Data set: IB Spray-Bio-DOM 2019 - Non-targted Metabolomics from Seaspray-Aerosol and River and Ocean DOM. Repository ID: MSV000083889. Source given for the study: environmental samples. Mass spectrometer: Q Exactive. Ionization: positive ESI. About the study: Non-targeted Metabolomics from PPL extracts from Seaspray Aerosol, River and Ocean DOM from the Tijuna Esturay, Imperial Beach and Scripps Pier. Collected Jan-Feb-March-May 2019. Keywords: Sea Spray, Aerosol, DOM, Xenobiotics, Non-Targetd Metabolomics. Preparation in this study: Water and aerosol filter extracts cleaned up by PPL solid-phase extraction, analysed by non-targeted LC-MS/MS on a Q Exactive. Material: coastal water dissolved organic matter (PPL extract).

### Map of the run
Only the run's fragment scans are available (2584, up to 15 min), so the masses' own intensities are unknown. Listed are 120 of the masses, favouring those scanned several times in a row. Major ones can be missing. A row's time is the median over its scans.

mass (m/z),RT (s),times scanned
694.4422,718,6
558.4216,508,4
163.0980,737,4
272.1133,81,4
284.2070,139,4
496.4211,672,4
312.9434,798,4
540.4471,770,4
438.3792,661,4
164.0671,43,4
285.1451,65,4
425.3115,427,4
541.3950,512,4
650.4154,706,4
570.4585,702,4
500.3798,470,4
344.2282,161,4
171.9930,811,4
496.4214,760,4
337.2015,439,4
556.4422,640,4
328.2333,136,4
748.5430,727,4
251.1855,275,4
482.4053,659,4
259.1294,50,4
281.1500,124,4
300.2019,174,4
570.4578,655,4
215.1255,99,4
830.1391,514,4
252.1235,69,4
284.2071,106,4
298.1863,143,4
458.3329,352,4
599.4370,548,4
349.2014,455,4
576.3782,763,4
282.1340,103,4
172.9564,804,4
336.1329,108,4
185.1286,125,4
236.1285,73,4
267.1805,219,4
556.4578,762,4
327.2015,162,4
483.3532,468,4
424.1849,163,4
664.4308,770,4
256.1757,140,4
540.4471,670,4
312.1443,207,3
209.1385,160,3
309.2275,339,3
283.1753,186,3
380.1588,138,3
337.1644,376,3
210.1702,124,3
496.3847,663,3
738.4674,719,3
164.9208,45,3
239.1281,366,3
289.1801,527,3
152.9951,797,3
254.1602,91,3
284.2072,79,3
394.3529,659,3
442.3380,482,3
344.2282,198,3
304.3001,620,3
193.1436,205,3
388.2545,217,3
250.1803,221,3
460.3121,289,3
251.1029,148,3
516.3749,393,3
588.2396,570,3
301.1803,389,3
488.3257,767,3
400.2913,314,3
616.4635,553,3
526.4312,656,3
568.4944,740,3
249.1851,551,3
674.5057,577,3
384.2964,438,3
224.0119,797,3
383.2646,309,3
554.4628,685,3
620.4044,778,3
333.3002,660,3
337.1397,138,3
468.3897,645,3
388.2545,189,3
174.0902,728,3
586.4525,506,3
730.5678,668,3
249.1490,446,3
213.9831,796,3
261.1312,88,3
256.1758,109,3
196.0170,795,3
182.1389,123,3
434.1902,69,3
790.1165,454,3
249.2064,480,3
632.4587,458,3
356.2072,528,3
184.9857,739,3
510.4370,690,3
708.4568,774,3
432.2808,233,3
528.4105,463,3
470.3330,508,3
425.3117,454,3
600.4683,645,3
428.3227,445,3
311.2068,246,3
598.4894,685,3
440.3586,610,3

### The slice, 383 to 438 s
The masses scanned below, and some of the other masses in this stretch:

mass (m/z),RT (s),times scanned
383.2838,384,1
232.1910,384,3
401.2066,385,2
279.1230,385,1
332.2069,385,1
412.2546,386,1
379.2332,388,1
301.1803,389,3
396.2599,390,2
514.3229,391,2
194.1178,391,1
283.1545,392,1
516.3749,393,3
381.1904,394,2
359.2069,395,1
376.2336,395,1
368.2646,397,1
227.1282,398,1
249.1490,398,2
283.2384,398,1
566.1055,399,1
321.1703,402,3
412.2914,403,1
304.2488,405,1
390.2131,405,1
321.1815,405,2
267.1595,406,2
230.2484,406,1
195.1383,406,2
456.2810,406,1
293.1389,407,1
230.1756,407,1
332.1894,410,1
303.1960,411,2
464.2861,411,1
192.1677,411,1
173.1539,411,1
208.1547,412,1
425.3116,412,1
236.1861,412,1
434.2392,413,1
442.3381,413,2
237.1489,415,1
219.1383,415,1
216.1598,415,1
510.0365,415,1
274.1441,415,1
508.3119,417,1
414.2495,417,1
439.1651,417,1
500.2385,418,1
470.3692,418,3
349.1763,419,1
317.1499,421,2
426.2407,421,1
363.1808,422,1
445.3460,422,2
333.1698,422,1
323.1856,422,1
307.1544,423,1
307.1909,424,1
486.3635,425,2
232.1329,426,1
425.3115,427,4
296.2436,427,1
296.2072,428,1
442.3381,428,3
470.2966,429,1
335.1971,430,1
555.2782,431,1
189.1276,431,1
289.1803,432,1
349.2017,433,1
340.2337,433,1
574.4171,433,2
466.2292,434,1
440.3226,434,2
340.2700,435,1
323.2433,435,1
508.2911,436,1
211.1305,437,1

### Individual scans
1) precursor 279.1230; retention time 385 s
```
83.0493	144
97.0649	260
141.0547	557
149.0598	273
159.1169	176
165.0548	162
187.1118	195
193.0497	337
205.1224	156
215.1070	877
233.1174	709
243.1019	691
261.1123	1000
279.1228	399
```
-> The ion is C15H19O5+.
Annotated peaks:
m/z 279.1228 C15H19O5+ (precursor)
m/z 261.1123 C15H17O4+ loss of H2O
m/z 243.1019 C15H15O3+ loss of 2 H2O
m/z 233.1174 C14H17O3+ loss of CH2O2
m/z 215.1070 C14H15O2+ loss of CH2O2 + H2O
m/z 205.1224 C13H17O2+ loss of C2H2O3
m/z 193.0497 C10H9O4+ loss of C5H10O
m/z 187.1118 C13H15O+ loss of C2H4O4
m/z 165.0548 C9H9O3+
m/z 159.1169 C12H15+
m/z 149.0598 C9H9O2+
m/z 141.0547 C7H9O3+
m/z 97.0649 C6H9O+
m/z 83.0493 C5H7O+

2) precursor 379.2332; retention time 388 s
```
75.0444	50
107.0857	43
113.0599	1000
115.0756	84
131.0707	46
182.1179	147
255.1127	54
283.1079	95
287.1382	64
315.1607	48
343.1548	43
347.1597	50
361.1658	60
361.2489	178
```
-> The ion is C18H35O8+. This ion alone may not settle the call.
Annotated peaks:
m/z 131.0707 C6H11O3+
m/z 115.0756 C6H11O2+
m/z 113.0599 C6H9O2+
m/z 107.0857 C8H11+
m/z 75.0444 C3H7O2+

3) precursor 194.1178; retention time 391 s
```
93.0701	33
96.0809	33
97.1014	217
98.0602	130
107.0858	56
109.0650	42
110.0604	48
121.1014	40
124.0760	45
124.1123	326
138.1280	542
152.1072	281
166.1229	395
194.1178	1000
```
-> Level 3: related to the [M+H-H2O]+ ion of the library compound, CC1(C)C2CCC1(C(=O)O)C(=O)C2, with +CH3N (+29.0265 Da). That gives C11H16NO2+. The formula is firmer than the structure.
Annotated peaks:
m/z 194.1178 C11H16NO2+ (precursor)
m/z 166.1229 C10H16NO+ loss of CO
m/z 152.1072 C9H14NO+ loss of C2H2O
m/z 138.1280 C9H16N+ loss of C2O2
m/z 124.1123 C8H14N+ loss of C3H2O2
m/z 124.0760 C7H10NO+ loss of C4H6O
m/z 121.1014 C9H13+ loss of C2H3NO2
m/z 110.0604 C6H8NO+ loss of C5H8O
m/z 109.0650 C7H9O+ loss of C4H7NO
m/z 107.0858 C8H11+ loss of C3H5NO2
m/z 98.0602 C5H8NO+ loss of C6H8O
m/z 97.1014 C7H13+ loss of C4H3NO2
m/z 96.0809 C6H10N+ loss of C5H6O2
m/z 93.0701 C7H9+

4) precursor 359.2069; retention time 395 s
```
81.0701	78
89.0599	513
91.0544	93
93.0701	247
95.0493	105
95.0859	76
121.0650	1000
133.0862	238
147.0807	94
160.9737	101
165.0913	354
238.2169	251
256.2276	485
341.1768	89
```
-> C18H31O7+; most likely C18H30O7 as [M+H]+. No structure assigned.
Annotated peaks:
m/z 165.0913 C10H13O2+
m/z 147.0807 C10H11O+
m/z 133.0862 C6H13O3+
m/z 121.0650 C8H9O+
m/z 95.0859 C7H11+
m/z 95.0493 C6H7O+
m/z 93.0701 C7H9+
m/z 91.0544 C7H7+
m/z 89.0599 C4H9O2+
m/z 81.0701 C6H9+
Candidates for C18H30O7 [M+H]+, with the chance of each:
OCCOCCOCCOCCOCCOCCOc1ccccc1 44%
O=C1CCC2C1CC1OCCOCCOCCOCCOCCOC12 3%
not listed 53%

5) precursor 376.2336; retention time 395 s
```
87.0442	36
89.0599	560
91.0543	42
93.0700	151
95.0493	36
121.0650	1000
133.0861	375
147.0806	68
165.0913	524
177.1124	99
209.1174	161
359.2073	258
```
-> Elutes with scan 4, and the two masses fit one molecule, C18H30O7, as [M+H]+ there and [M+NH4]+ here. [M+NH4]+ of C18H30O7, probably OCCOCCOCCOCCOCCOCCOc1ccccc1. Likely class: Phenol ethers.
Annotated peaks:
m/z 359.2073 C18H31O7+ loss of NH3
m/z 177.1124 C8H17O4+ (piece *CCOCCOCCOCCO)
m/z 165.0913 C10H13O2+ (piece *CCOCCOc1ccccc1)
m/z 147.0806 C10H11O+
m/z 133.0861 C6H13O3+ (piece *CCOCCOCCO)
m/z 121.0650 C8H9O+ (piece *CCOc1ccccc1)
m/z 93.0700 C7H9+
m/z 91.0543 C7H7+
m/z 89.0599 C4H9O2+ (piece *CCOCCO)
Candidates for C18H30O7 [M+NH4]+, with the chance of each:
OCCOCCOCCOCCOCCOCCOc1ccccc1 78%
not listed 22%

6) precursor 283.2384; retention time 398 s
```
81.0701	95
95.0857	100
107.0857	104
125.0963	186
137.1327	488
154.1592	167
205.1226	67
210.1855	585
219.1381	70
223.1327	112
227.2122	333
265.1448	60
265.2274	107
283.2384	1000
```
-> The ion is C16H31N2O2+.
Annotated peaks:
m/z 283.2384 C16H31N2O2+ (precursor)
m/z 265.2274 C16H29N2O+ loss of H2O
m/z 227.2122 C13H27N2O+ loss of C3H4O
m/z 210.1855 C13H24NO+ loss of C3H7NO
m/z 154.1592 C10H20N+
m/z 137.1327 C10H17+
m/z 125.0963 C8H13O+
m/z 107.0857 C8H11+
m/z 95.0857 C7H11+
m/z 81.0701 C6H9+

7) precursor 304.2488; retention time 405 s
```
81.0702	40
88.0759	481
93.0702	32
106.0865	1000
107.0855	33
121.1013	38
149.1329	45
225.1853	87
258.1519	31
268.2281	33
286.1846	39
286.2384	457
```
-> C16H34NO4+; most likely C16H33NO4 as [M+H]+. No structure assigned. Likely class: Fatty Acyls.
Annotated peaks:
m/z 286.2384 C16H32NO3+ loss of H2O
m/z 225.1853 C14H25O2+
m/z 149.1329 C11H17+
m/z 106.0865 C4H12NO2+
m/z 88.0759 C4H10NO+
Candidates for C16H33NO4 [M+H]+, with the chance of each:
O=C(CCCCCCCCCCCO)N(CCO)CCO (in silico) 11%
O=C(CCCCCCCCCCCO)OCCNCCO (in silico) 3%
not listed 86%

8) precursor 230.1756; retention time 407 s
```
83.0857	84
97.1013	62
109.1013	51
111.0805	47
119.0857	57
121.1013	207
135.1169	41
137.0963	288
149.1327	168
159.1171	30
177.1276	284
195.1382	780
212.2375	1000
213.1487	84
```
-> C12H24NO3+; most likely C12H20O3 as [M+NH4]+. No structure assigned. Likely class: Lactones.
Annotated peaks:
m/z 213.1487 C12H21O3+ loss of NH3
m/z 195.1382 C12H19O2+ loss of H2O + NH3
m/z 177.1276 C12H17O+ loss of 2 H2O + NH3
m/z 149.1327 C11H17+
m/z 137.0963 C9H13O+
m/z 135.1169 C10H15+
m/z 121.1013 C9H13+
m/z 119.0857 C9H11+
m/z 111.0805 C7H11O+
m/z 109.1013 C8H13+
m/z 97.1013 C7H13+
m/z 83.0857 C6H11+

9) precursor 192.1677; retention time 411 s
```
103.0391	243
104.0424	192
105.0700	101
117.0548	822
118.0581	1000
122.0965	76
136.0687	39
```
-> Tentative composition C10H23O3+. The selected precursor is its M+1 isotope peak.

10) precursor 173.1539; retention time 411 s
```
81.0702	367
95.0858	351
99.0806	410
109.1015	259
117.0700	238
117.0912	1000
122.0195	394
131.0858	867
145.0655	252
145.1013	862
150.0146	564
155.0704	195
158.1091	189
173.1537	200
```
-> C10H21O2+; most likely C10H20O2 as [M+H]+. No structure assigned.

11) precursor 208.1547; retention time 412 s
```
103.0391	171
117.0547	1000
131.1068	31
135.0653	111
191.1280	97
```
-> C9H22NO4+; most likely C9H18O4 as [M+NH4]+. No structure assigned. Some main peaks are unassigned, so the spectrum may be mixed.

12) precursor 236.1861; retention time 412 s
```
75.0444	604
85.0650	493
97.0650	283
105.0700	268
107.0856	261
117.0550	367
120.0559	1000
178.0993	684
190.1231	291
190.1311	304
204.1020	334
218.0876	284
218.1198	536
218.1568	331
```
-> Tentative composition C11H26NO4+. A better scan would help confirm this.

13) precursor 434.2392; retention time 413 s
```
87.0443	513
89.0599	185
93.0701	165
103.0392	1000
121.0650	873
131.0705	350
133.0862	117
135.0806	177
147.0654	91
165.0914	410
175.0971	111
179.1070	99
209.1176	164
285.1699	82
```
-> Tentatively O=C(O)COCCOCCOCCOCCOCCOCCOc1ccccc1 (C20H32O9, [M+NH4]+).
Annotated peaks:
m/z 285.1699 C15H25O5+
m/z 209.1176 C12H17O3+
m/z 179.1070 C11H15O2+
m/z 175.0971 C8H15O4+
m/z 165.0914 C10H13O2+
m/z 147.0654 C6H11O4+
m/z 135.0806 C9H11O+
m/z 133.0862 C6H13O3+
m/z 131.0705 C6H11O3+
m/z 121.0650 C8H9O+
m/z 103.0392 C4H7O3+
m/z 93.0701 C7H9+
m/z 89.0599 C4H9O2+
m/z 87.0443 C4H7O2+
Candidates for C20H32O9 [M+NH4]+, with the chance of each:
O=C(O)COCCOCCOCCOCCOCCOCCOc1ccccc1 53%
not listed 47%

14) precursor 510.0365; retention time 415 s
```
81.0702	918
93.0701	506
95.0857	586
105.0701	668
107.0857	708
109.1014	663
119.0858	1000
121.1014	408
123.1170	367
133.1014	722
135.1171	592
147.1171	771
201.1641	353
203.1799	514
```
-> Fragments with one fitting formula: 147.1171 C11H15+, 135.1171 C10H15+, 133.1014 C10H13+, 123.1170 C9H15+, 121.1014 C9H13+, 119.0858 C9H11+, 109.1014 C8H13+, 107.0857 C8H11+, 105.0701 C8H9+, 95.0857 C7H11+, 93.0701 C7H9+, 81.0702 C6H9+.

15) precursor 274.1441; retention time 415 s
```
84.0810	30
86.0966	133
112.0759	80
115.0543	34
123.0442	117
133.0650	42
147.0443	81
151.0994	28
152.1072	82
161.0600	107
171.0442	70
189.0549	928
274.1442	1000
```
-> [M+H]+ of C16H19NO3; a weak lead is O=C(C=CC=Cc1ccc(O)c(O)c1)N1CCCCC1 or something close to it.
Annotated peaks:
m/z 274.1442 C16H20NO3+ (precursor)
m/z 189.0549 C11H9O3+ loss of C5H11N
m/z 171.0442 C11H7O2+
m/z 161.0600 C10H9O2+
m/z 152.1072 C9H14NO+
m/z 147.0443 C9H7O2+
m/z 133.0650 C9H9O+
m/z 123.0442 C7H7O2+
m/z 112.0759 C6H10NO+
m/z 86.0966 C5H12N+
Candidates for C16H19NO3 [M+H]+, with the chance of each:
O=C(C=CC=Cc1ccc(O)c(O)c1)N1CCCCC1 40%
O=C(C=CC=Cc1cccc(O)c1O)N1CCCCC1 (in silico) 3%
not listed 57%

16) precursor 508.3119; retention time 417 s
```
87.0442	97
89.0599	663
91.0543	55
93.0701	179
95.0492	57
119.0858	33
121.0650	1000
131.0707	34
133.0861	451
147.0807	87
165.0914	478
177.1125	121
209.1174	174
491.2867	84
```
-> [M+NH4]+ of C24H42O10, probably OCCOCCOCCOCCOCCOCCOCCOCCOCCOc1ccccc1. Likely class: Phenol ethers.
Annotated peaks:
m/z 491.2867 C24H43O10+ loss of NH3
m/z 209.1174 C12H17O3+ (piece *CCOCCOCCOc1ccccc1)
m/z 177.1125 C8H17O4+ (piece *CCOCCOCCOCCO)
m/z 165.0914 C10H13O2+ (piece *CCOCCOc1ccccc1)
m/z 147.0807 C10H11O+
m/z 133.0861 C6H13O3+ (piece *CCOCCOCCO)
m/z 121.0650 C8H9O+ (piece *CCOc1ccccc1)
m/z 95.0492 C6H7O+ (piece *Oc1ccccc1)
m/z 93.0701 C7H9+
m/z 91.0543 C7H7+
m/z 89.0599 C4H9O2+ (piece *CCOCCO)
m/z 87.0442 C4H7O2+
Candidates for C24H42O10 [M+NH4]+, with the chance of each:
OCCOCCOCCOCCOCCOCCOCCOCCOCCOc1ccccc1 76%
not listed 24%

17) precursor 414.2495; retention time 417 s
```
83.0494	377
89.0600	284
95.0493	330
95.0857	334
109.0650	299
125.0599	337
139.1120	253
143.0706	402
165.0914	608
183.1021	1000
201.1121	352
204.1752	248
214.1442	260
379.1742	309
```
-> C21H36NO7+; most likely C21H35NO7 as [M+H]+. No structure assigned.
Annotated peaks:
m/z 214.1442 C11H20NO3+
m/z 204.1752 C14H22N+
m/z 201.1121 C10H17O4+
m/z 183.1021 C10H15O3+
m/z 165.0914 C10H13O2+
m/z 143.0706 C7H11O3+
m/z 139.1120 C9H15O+
m/z 125.0599 C7H9O2+
m/z 109.0650 C7H9O+
m/z 95.0857 C7H11+
m/z 95.0493 C6H7O+
m/z 89.0600 C4H9O2+
m/z 83.0494 C5H7O+

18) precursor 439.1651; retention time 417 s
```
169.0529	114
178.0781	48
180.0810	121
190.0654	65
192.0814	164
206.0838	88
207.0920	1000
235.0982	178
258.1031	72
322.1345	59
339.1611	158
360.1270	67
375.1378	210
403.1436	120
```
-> C22H24ClN6O2+; most likely C22H23ClN6O2 as [M+H]+. No structure assigned. Likely class: Azoles.
Annotated peaks:
m/z 403.1436 C22H20ClN6+ loss of 2 H2O
m/z 339.1611 C22H19N4+
m/z 258.1031 C17H12N3+
m/z 235.0982 C14H11N4+
m/z 207.0920 C14H11N2+
m/z 192.0814 C14H10N+
m/z 190.0654 C14H8N+
m/z 180.0810 C13H10N+
m/z 169.0529 C8H10ClN2+
Candidates for C22H23ClN6O2 [M+H]+, with the chance of each:
CCCC(O)c1nc(Cl)c(CO)n1Cc1ccc(-c2ccccc2-c2nn[nH]n2)cc1 16%
CC(O)CCc1nc(Cl)c(CO)n1Cc1ccc(-c2ccccc2-c2nn[nH]n2)cc1 14%
not listed 70%

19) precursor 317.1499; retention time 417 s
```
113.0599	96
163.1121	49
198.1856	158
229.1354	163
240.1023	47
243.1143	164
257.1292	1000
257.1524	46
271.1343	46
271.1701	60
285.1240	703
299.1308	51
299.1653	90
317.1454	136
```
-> C17H21N2O4+; most likely C17H20N2O4 as [M+H]+. No structure assigned.
Annotated peaks:
m/z 285.1240 C16H17N2O3+ loss of CH4O
m/z 257.1292 C15H17N2O2+ loss of C2H4O2
m/z 240.1023 C15H14NO2+ loss of C2H7NO2
m/z 163.1121 C11H15O+
m/z 113.0599 C6H9O2+

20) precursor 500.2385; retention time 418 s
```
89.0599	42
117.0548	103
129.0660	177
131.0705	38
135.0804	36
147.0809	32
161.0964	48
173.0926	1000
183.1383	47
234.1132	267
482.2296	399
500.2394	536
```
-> Tentative composition C26H34N3O7+. Likely class: Benzene and substituted derivatives.
Annotated peaks:
m/z 500.2394 C26H34N3O7+ (precursor)
m/z 482.2296 C26H32N3O6+ loss of H2O
m/z 234.1132 C13H16NO3+
m/z 183.1383 C11H19O2+
m/z 173.0926 C7H13N2O3+
m/z 161.0964 C11H13O+
m/z 129.0660 C5H9N2O2+
m/z 117.0548 C5H9O3+

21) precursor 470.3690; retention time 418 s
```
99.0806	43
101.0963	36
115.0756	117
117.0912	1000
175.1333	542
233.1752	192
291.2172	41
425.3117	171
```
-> C23H52NO8+; most likely C23H48O8 as [M+NH4]+. No structure assigned. A better scan would help confirm this.
Annotated peaks:
m/z 425.3117 C21H45O8+ loss of C2H7N
m/z 233.1752 C12H25O4+
m/z 175.1333 C9H19O3+
m/z 117.0912 C6H13O2+
m/z 115.0756 C6H11O2+
m/z 99.0806 C6H11O+
Candidates for C23H48O8 [M+NH4]+, with the chance of each:
CCOC(C)COC(C)COC(C)COC(C)COC(C)COC(C)COC(C)CO 19%
CCOCC(C)OCC(C)OCC(C)OCC(C)OCC(C)OCC(C)OCC(C)O 18%
not listed 63%

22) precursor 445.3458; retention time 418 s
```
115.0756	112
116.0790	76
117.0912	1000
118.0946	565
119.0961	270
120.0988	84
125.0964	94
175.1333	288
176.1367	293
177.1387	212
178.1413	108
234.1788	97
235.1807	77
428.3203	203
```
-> Precursor loses NH3 to 428.3203. Fragments with one fitting formula: 125.0964 C8H13O+, 117.0912 C6H13O2+, 115.0756 C6H11O2+.

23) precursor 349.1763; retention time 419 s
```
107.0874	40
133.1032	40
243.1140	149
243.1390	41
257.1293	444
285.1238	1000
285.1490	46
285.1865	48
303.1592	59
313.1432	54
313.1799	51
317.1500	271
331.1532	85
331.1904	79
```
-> C18H25N2O5+; most likely C18H24N2O5 as [M+H]+. No structure assigned.
Annotated peaks:
m/z 317.1500 C17H21N2O4+ loss of CH4O
m/z 285.1238 C16H17N2O3+
m/z 257.1293 C15H17N2O2+ loss of C3H8O3
m/z 243.1390 C16H19O2+
m/z 243.1140 C14H15N2O2+

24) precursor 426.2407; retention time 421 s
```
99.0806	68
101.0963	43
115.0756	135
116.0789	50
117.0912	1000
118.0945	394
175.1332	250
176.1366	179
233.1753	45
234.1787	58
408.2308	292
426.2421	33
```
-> [M+H]+ of C23H36ClNO4; a weak lead is CC(=CCC1CCCC2(CCCC2C(C)C=CC(O)C=C(Cl)CCO)N1)C(=O)O or something close to it. A better scan would help confirm this.
Annotated peaks:
m/z 426.2421 C23H37ClNO4+ (precursor)
m/z 408.2308 C23H35ClNO3+ loss of H2O
m/z 233.1753 C12H25O4+
m/z 175.1332 C9H19O3+
m/z 117.0912 C6H13O2+
m/z 115.0756 C6H11O2+
m/z 101.0963 C6H13O+
m/z 99.0806 C6H11O+
Candidates for C23H36ClNO4 [M+H]+, with the chance of each:
CC(=CCC1CCCC2(CCCC2C(C)C=CC(O)C=C(Cl)CCO)N1)C(=O)O 24%
not listed 76%

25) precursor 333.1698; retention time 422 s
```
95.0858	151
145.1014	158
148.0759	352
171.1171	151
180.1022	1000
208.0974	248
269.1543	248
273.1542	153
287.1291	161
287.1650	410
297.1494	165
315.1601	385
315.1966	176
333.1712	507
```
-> The ion is C19H25O5+.
Annotated peaks:
m/z 333.1712 C19H25O5+ (precursor)
m/z 315.1601 C19H23O4+ loss of H2O
m/z 297.1494 C19H21O3+ loss of 2 H2O
m/z 287.1650 C18H23O3+ loss of CH2O2
m/z 287.1291 C17H19O4+ loss of C2H6O
m/z 269.1543 C18H21O2+ loss of CH2O2 + H2O
m/z 171.1171 C13H15+
m/z 145.1014 C11H13+
m/z 95.0858 C7H11+

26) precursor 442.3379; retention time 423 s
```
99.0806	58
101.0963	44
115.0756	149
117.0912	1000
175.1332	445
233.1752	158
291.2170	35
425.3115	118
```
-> Tentatively PPG (7), CC(O)COC(C)COC(C)COC(C)COC(C)COC(C)COC(C)CO (C21H44O8, [M+NH4]+). Likely class: Organooxygen compounds.
Annotated peaks:
m/z 425.3115 C21H45O8+ loss of NH3
m/z 233.1752 C12H25O4+
m/z 175.1332 C9H19O3+
m/z 117.0912 C6H13O2+
m/z 115.0756 C6H11O2+
m/z 101.0963 C6H13O+
m/z 99.0806 C6H11O+
Candidates for C21H44O8 [M+NH4]+, with the chance of each:
PPG (7), CC(O)COC(C)COC(C)COC(C)COC(C)COC(C)COC(C)CO 67%
CC(O)COCC(C)OCC(C)OCC(C)OCC(C)OCC(C)OCC(C)O 4%
not listed 29%

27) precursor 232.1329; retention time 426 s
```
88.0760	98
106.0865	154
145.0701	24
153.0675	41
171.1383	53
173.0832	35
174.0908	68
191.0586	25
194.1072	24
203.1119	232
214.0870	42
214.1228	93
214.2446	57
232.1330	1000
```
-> Tentative composition C14H18NO2+.

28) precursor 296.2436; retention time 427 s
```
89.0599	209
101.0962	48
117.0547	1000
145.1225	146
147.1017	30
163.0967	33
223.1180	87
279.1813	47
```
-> C14H34NO5+; most likely C14H30O5 as [M+NH4]+. No structure assigned.
Annotated peaks:
m/z 145.1225 C8H17O2+
m/z 117.0547 C5H9O3+
m/z 101.0962 C6H13O+
m/z 89.0599 C4H9O2+

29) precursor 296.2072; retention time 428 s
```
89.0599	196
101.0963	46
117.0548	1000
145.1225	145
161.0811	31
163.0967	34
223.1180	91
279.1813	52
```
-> Tentatively methyl 2-[2-[2-(2-butoxyethoxy)ethoxy]ethoxy]acetate, CCCCOCCOCCOCCOCC(=O)OC (C13H26O6, [M+NH4]+).
Annotated peaks:
m/z 279.1813 C13H27O6+ loss of NH3
m/z 223.1180 C9H19O6+ loss of C4H11N
m/z 145.1225 C8H17O2+
m/z 117.0548 C5H9O3+
m/z 101.0963 C6H13O+
m/z 89.0599 C4H9O2+
Candidates for C13H26O6 [M+NH4]+, with the chance of each:
methyl 2-[2-[2-(2-butoxyethoxy)ethoxy]ethoxy]acetate, CCCCOCCOCCOCCOCC(=O)OC 66%
not listed 34%

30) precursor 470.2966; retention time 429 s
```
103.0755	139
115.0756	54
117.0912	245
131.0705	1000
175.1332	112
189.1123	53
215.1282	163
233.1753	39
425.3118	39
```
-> Tentative composition C21H44NO10+.
Annotated peaks:
m/z 215.1282 C11H19O4+
m/z 189.1123 C9H17O4+
m/z 175.1332 C9H19O3+
m/z 131.0705 C6H11O3+
m/z 117.0912 C6H13O2+
m/z 115.0756 C6H11O2+
m/z 103.0755 C5H11O2+

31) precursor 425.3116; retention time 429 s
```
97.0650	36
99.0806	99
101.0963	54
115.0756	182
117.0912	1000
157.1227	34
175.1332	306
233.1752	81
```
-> Comes out with scan 26, and the two masses fit one molecule, C21H44O8, as [M+NH4]+ there and [M+H]+ here. Tentatively PPG (7), CC(O)COC(C)COC(C)COC(C)COC(C)COC(C)COC(C)CO (C21H44O8, [M+H]+). Likely class: Organooxygen compounds.
Annotated peaks:
m/z 233.1752 C12H25O4+
m/z 175.1332 C9H19O3+
m/z 117.0912 C6H13O2+
m/z 115.0756 C6H11O2+
m/z 101.0963 C6H13O+
m/z 99.0806 C6H11O+
Candidates for C21H44O8 [M+H]+, with the chance of each:
PPG (7), CC(O)COC(C)COC(C)COC(C)COC(C)COC(C)COC(C)CO 57%
CC(O)COCC(C)OCC(C)OCC(C)OCC(C)OCC(C)OCC(C)O 7%
OCCCOCCCOCCCOCCCOCCCOCCCOCCCO 6%
not listed 30%

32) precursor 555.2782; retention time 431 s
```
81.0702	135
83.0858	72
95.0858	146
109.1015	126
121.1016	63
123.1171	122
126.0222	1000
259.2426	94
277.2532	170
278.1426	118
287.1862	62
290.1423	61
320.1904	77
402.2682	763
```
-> C24H47N2O8S2+; most likely C24H46N2O8S2 as [M+H]+. No structure assigned.
Annotated peaks:
m/z 402.2682 C21H40NO4S+
m/z 320.1904 C15H30NO4S+
m/z 290.1423 C13H24NO4S+
m/z 278.1426 C12H24NO4S+
m/z 277.2532 C19H33O+
m/z 259.2426 C19H31+
m/z 126.0222 C2H8NO3S+
m/z 123.1171 C9H15+
m/z 121.1016 C9H13+
m/z 109.1015 C8H13+
m/z 95.0858 C7H11+
m/z 83.0858 C6H11+
m/z 81.0702 C6H9+

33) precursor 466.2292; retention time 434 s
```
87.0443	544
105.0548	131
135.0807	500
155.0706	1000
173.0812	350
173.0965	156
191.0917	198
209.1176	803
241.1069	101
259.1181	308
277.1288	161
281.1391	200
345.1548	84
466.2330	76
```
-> Tentatively CC(O)CC(=O)OC(C)CC(=O)OC(C)CC(=O)OC(C)CC(=O)OC(C)CC(=O)O (C20H32O11, [M+NH4]+). Likely class: Carboxylic acids and derivatives.
Annotated peaks:
m/z 466.2330 C20H36NO11+ (precursor)
m/z 345.1548 C16H25O8+
m/z 277.1288 C12H21O7+
m/z 259.1181 C12H19O6+
m/z 241.1069 C12H17O5+
m/z 209.1176 C12H17O3+
m/z 191.0917 C8H15O5+
m/z 173.0965 C12H13O+
m/z 173.0812 C8H13O4+
m/z 155.0706 C8H11O3+
m/z 135.0807 C9H11O+
m/z 105.0548 C4H9O3+
m/z 87.0443 C4H7O2+
Candidates for C20H32O11 [M+NH4]+, with the chance of each:
CC(O)CC(=O)OC(C)CC(=O)OC(C)CC(=O)OC(C)CC(=O)OC(C)CC(=O)O 69%
not listed 31%

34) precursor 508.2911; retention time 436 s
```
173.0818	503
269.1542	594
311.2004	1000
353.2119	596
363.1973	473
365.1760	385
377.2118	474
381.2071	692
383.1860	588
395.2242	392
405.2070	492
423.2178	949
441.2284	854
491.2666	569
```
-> C27H42NO8+; most likely C27H38O8 as [M+NH4]+. No structure assigned.
Annotated peaks:
m/z 441.2284 C26H33O6+
m/z 423.2178 C26H31O5+
m/z 405.2070 C26H29O4+
m/z 381.2071 C24H29O4+
m/z 377.2118 C25H29O3+
m/z 311.2004 C21H27O2+
m/z 269.1542 C18H21O2+
m/z 173.0818 C8H13O4+

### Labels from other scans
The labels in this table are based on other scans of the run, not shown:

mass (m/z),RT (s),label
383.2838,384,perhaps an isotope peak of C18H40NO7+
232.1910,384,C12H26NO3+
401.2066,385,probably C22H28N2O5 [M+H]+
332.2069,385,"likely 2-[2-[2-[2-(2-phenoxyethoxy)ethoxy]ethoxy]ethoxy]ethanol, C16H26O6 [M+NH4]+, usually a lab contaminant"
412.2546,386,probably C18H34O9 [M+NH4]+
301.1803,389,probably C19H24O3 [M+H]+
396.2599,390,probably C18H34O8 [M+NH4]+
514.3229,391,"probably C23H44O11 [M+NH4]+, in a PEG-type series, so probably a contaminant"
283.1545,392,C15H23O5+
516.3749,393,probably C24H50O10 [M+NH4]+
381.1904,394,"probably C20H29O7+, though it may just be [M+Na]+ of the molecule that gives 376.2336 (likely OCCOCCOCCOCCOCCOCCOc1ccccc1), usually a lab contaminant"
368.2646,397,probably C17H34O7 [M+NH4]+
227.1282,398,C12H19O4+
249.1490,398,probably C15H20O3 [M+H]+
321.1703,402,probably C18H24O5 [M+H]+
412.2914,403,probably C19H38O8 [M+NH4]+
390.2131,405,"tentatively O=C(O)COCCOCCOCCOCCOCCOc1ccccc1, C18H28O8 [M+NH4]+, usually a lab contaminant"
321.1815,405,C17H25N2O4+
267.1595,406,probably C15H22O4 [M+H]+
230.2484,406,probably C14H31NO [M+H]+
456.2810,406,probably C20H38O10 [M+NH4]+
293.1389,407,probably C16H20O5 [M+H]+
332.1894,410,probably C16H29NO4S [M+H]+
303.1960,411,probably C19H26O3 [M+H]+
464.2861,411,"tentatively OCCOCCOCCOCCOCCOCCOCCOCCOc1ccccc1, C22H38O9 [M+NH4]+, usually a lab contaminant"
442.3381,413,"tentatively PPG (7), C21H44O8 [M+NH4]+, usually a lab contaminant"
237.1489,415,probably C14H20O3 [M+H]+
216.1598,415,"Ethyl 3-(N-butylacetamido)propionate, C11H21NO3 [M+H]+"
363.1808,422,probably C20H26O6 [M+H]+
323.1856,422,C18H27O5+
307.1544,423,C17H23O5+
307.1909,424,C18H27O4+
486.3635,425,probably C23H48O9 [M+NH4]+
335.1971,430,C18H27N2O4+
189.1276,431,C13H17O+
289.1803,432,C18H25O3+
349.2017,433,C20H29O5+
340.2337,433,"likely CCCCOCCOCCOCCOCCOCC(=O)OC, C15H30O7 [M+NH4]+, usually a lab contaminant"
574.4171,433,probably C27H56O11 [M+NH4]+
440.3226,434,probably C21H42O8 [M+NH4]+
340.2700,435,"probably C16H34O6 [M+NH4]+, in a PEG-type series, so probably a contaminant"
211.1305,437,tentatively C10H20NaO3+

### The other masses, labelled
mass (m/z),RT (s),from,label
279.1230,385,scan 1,C15H19O5+
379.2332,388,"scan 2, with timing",probably [M+H]+ of the molecule that gives 396.2599 (C18H34O8)
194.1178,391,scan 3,C11H16NO2+
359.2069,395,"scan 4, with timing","probably [M+H]+ of the molecule that gives 376.2336 (likely OCCOCCOCCOCCOCCOCCOc1ccccc1), usually a lab contaminant"
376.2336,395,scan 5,"likely OCCOCCOCCOCCOCCOCCOc1ccccc1, C18H30O7 [M+NH4]+, usually a lab contaminant"
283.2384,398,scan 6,C16H31N2O2+
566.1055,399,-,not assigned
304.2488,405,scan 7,probably C16H33NO4 [M+H]+
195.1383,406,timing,probably [M+H-H2O]+ of the molecule that gives 230.1756 (C12H20O3)
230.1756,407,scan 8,probably C12H20O3 [M+NH4]+
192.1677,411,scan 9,perhaps an isotope peak of C10H23O3+
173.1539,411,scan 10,probably C10H20O2 [M+H]+
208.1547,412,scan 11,probably C9H18O4 [M+NH4]+ (the spectrum may be mixed)
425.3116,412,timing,"probably [M+H]+ of the molecule that gives 442.3381 (tentatively PPG (7)), usually a lab contaminant"
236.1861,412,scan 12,tentatively C11H26NO4+
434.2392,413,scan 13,"tentatively O=C(O)COCCOCCOCCOCCOCCOCCOc1ccccc1, C20H32O9 [M+NH4]+, usually a lab contaminant"
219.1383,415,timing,probably [M+H-H2O]+ of the molecule that gives 237.1489 (C14H20O3)
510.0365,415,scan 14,not assigned
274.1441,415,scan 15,"tentatively O=C(C=CC=Cc1ccc(O)c(O)c1)N1CCCCC1 or an isomer, C16H19NO3 [M+H]+"
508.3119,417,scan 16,"likely OCCOCCOCCOCCOCCOCCOCCOCCOCCOc1ccccc1, C24H42O10 [M+NH4]+, usually a lab contaminant"
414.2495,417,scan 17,probably C21H35NO7 [M+H]+
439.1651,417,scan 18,probably C22H23ClN6O2 [M+H]+
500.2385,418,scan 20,tentatively C26H34N3O7+
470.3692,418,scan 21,probably C23H48O8 [M+NH4]+
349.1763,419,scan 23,probably C18H24N2O5 [M+H]+
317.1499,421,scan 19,probably C17H20N2O4 [M+H]+
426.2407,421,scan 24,"tentatively CC(=CCC1CCCC2(CCCC2C(C)C=CC(O)C=C(Cl)CCO)N1)C(=O)O or an isomer, C23H36ClNO4 [M+H]+"
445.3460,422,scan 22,not assigned
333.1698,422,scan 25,C19H25O5+
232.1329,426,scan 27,tentatively C14H18NO2+
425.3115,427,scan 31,"tentatively PPG (7), C21H44O8 [M+H]+, usually a lab contaminant"
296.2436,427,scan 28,"probably C14H30O5 [M+NH4]+, in a PEG-type series, so probably a contaminant"
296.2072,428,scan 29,"tentatively methyl 2-[2-[2-(2-butoxyethoxy)ethoxy]ethoxy]acetate, C13H26O6 [M+NH4]+, usually a lab contaminant"
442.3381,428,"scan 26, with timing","probably [M+NH4]+ of the molecule that gives 425.3115 (tentatively PPG (7)), usually a lab contaminant"
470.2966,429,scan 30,tentatively C21H44NO10+
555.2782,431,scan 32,probably C24H46N2O8S2 [M+H]+
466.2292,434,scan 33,"tentatively CC(O)CC(=O)OC(C)CC(=O)OC(C)CC(=O)OC(C)CC(=O)OC(C)CC(=O)O, C20H32O11 [M+NH4]+"
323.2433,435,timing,"probably [M+H]+ of the molecule that gives 340.2700 (C16H34O6), in a PEG-type series, so probably a contaminant"
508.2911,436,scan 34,probably C27H38O8 [M+NH4]+

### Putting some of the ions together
- At 390 s, 2 masses probably come from one molecule, C18H34O8: 396.2599 [M+NH4]+ and 379.2332 [M+H]+.
- At 395 s, 2 masses probably come from one molecule, likely OCCOCCOCCOCCOCCOCCOc1ccccc1 (C18H30O7), usually a lab contaminant: 376.2336 [M+NH4]+ and 359.2069 [M+H]+.
- At 407 s, 2 masses probably come from one molecule, C12H20O3: 230.1756 [M+NH4]+ and 195.1383 [M+H-H2O]+.
- At 413 s, 2 masses probably come from one molecule, tentatively PPG (7) (C21H44O8), usually a lab contaminant: 442.3381 [M+NH4]+ and 425.3116 [M+H]+.
- At 415 s, 2 masses probably come from one molecule, C14H20O3: 237.1489 [M+H]+ and 219.1383 [M+H-H2O]+.
- At 427 s, 2 masses probably come from one molecule, tentatively PPG (7) (C21H44O8), usually a lab contaminant: 425.3115 [M+H]+ and 442.3381 [M+NH4]+.
- At 435 s, 2 masses probably come from one molecule, C16H34O6, in a PEG-type series, so probably a contaminant: 340.2700 [M+NH4]+ and 323.2433 [M+H]+.